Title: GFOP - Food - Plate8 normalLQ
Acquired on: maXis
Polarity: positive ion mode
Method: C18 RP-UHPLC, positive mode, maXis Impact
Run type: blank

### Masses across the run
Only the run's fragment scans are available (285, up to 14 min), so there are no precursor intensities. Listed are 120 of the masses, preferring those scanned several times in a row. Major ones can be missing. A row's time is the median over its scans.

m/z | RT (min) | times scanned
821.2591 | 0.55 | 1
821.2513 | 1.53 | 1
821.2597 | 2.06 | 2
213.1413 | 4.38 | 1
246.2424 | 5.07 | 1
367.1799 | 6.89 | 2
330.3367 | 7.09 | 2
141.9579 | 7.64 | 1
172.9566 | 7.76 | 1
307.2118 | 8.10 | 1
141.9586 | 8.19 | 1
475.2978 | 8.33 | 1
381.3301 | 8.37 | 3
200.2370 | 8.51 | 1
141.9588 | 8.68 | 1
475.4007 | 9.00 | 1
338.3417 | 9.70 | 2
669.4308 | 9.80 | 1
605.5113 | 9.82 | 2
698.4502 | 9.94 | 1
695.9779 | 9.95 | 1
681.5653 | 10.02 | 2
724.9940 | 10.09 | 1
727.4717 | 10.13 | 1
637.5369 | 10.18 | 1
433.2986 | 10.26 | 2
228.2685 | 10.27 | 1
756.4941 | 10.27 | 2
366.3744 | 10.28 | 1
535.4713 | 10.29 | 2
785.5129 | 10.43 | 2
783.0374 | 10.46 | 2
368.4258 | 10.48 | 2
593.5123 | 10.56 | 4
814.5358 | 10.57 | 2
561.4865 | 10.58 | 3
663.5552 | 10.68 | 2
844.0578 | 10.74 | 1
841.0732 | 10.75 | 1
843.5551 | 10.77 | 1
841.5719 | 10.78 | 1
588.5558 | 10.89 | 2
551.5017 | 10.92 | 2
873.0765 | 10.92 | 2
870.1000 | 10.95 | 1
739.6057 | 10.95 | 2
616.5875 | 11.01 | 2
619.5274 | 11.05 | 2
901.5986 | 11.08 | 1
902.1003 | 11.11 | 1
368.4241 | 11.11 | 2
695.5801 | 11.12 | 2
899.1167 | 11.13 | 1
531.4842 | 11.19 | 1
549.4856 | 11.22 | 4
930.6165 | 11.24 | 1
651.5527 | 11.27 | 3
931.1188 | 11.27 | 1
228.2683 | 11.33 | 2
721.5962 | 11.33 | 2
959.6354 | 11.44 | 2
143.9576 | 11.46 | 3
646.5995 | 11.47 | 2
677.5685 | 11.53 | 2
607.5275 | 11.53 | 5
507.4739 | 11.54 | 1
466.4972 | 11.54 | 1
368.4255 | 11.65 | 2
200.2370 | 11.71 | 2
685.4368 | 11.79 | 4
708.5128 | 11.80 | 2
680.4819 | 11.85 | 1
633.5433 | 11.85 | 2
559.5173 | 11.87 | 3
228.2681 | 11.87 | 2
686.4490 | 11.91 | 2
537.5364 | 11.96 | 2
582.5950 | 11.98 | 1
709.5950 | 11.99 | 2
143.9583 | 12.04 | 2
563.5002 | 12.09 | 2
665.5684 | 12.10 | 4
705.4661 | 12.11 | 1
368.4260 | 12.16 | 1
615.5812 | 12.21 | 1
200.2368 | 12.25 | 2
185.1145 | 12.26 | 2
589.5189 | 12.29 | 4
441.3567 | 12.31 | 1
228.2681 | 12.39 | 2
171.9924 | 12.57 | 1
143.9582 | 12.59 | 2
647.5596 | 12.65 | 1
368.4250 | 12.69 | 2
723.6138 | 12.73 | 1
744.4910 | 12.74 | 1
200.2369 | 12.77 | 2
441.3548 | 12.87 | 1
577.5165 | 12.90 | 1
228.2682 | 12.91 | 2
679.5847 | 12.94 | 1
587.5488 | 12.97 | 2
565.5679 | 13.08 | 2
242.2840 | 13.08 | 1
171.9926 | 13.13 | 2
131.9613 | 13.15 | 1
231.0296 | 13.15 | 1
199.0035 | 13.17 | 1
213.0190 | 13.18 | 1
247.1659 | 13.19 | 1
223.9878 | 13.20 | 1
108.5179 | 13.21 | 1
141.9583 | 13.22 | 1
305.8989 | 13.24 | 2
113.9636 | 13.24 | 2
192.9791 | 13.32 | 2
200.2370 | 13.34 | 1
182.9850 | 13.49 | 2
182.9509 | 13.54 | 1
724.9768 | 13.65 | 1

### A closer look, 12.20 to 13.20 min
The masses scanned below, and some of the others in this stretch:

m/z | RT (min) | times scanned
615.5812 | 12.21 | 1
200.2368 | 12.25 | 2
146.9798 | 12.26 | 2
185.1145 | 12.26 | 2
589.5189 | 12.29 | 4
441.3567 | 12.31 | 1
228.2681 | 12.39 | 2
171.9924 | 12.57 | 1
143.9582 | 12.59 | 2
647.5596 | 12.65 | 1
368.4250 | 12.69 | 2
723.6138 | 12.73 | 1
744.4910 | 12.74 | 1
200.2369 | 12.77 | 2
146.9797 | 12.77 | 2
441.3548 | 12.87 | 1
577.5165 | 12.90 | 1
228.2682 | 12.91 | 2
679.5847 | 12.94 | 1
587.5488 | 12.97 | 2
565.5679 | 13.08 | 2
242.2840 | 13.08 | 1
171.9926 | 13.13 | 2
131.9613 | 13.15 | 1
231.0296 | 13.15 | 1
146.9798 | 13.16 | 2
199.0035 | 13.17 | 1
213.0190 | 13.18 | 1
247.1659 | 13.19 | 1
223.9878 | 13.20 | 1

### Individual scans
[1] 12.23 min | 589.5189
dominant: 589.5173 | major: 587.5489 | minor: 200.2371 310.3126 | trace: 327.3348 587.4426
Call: Likely inorganic or metal-containing ion. This scan alone may not settle the call. Estimated probability 0.78.

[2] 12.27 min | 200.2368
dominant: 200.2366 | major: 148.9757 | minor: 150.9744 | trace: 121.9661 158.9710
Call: Tentative composition C13H30N+.

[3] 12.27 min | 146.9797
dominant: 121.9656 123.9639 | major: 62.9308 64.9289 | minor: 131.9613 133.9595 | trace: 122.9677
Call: Likely inorganic or metal-containing ion. Estimated probability 0.80.

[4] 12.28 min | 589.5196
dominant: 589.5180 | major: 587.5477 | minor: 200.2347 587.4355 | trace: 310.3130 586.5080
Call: Likely inorganic or metal-containing ion. This scan alone may not settle the call. Estimated probability 0.78.

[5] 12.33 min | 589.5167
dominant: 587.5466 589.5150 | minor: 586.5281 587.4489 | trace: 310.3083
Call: Likely inorganic or metal-containing ion. Estimated probability 0.80.

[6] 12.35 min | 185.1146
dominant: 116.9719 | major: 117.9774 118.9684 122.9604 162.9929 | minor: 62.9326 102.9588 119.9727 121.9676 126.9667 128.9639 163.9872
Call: Likely inorganic or metal-containing ion. Estimated probability 0.80.

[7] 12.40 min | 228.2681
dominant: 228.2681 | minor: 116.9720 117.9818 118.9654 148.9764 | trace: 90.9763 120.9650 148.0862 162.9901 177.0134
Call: Tentative composition C15H34N+. This scan alone may not settle the call.

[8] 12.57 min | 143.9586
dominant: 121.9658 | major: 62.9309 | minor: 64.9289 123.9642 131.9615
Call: Likely inorganic or metal-containing ion. Estimated probability 0.80.

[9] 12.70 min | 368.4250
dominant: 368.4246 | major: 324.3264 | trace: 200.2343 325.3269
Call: Tentative composition C25H54N+.

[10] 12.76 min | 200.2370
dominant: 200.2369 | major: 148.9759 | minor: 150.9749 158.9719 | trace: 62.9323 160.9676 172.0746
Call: Tentative composition C13H30N+.

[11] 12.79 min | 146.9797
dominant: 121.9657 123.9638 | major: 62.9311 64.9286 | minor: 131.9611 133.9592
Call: Likely inorganic or metal-containing ion. Estimated probability 0.80.

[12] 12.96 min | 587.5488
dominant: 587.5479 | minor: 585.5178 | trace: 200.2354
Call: Ion formula C36H72N2NaO2+; adduct and structure open. This ion alone may not settle the call.

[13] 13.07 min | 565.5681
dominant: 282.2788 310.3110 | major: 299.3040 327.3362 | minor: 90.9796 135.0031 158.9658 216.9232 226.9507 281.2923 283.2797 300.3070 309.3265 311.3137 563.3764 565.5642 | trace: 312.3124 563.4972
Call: C36H73N2O2+; most likely C36H72N2O2 as [M+H]+. No structure assigned. Estimated probability 0.97.
Peak assignments:
- m/z 282.2788 C18H36NO+
- m/z 299.3040 C18H39N2O+
- m/z 309.3265 C20H41N2+
- m/z 310.3110 C20H40NO+
- m/z 327.3362 C20H43N2O+
- m/z 565.5642 C36H73N2O2+ precursor
Ranked candidates for C36H72N2O2 [M+H]+:
- N-[2-(hexadecanoylamino)ethyl]octadecanamide, CCCCCCCCCCCCCCCCCC(=O)NCCNC(=O)CCCCCCCCCCCCCCC 0.61
- none of these 0.39

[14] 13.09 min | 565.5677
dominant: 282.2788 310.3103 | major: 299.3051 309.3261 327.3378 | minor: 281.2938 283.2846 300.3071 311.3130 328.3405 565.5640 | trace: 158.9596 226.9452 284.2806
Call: C36H73N2O2+; most likely C36H72N2O2 as [M+H]+. No structure assigned. Estimated probability 0.99.
Peak assignments:
- m/z 281.2938 C18H37N2+
- m/z 282.2788 C18H36NO+
- m/z 299.3051 C18H39N2O+
- m/z 309.3261 C20H41N2+
- m/z 310.3103 C20H40NO+
- m/z 327.3378 C20H43N2O+
- m/z 565.5640 C36H73N2O2+ precursor
Ranked candidates for C36H72N2O2 [M+H]+:
- N-[2-(hexadecanoylamino)ethyl]octadecanamide, CCCCCCCCCCCCCCCCCC(=O)NCCNC(=O)CCCCCCCCCCCCCCC 0.62
- none of these 0.38

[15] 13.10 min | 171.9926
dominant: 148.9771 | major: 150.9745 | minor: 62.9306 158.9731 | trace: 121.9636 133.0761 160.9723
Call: Likely inorganic or metal-containing ion. Estimated probability 0.80.

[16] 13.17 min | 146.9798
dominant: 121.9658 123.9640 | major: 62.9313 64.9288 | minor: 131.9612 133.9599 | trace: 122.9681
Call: Likely inorganic or metal-containing ion. Estimated probability 0.80.

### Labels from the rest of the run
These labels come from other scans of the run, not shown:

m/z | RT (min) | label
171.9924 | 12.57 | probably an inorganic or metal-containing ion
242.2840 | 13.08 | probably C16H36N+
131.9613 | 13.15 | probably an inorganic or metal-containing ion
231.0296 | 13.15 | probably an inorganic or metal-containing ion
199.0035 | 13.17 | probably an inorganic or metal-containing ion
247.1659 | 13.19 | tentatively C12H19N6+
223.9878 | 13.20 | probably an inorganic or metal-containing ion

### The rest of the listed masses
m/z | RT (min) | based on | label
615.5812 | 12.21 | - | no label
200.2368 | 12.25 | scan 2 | tentatively C13H30N+
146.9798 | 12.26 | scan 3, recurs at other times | probably an inorganic or metal-containing ion (perhaps background, or a peak's tail)
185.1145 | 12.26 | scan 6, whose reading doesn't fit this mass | no label
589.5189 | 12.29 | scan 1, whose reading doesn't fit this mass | no label
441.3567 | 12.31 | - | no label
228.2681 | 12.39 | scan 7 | tentatively C15H34N+
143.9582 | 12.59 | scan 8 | probably an inorganic or metal-containing ion
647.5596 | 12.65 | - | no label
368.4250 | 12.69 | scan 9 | tentatively C25H54N+
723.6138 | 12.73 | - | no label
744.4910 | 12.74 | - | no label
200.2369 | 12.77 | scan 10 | tentatively C13H30N+
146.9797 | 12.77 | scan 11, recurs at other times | probably an inorganic or metal-containing ion (perhaps background, or a peak's tail)
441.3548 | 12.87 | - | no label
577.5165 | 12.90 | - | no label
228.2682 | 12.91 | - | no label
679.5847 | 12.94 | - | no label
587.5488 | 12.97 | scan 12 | probably C36H72N2NaO2+
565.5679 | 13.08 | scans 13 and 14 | probably C36H72N2O2 [M+H]+
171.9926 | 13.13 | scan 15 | probably an inorganic or metal-containing ion
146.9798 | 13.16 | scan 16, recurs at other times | probably an inorganic or metal-containing ion (perhaps background, or a peak's tail)
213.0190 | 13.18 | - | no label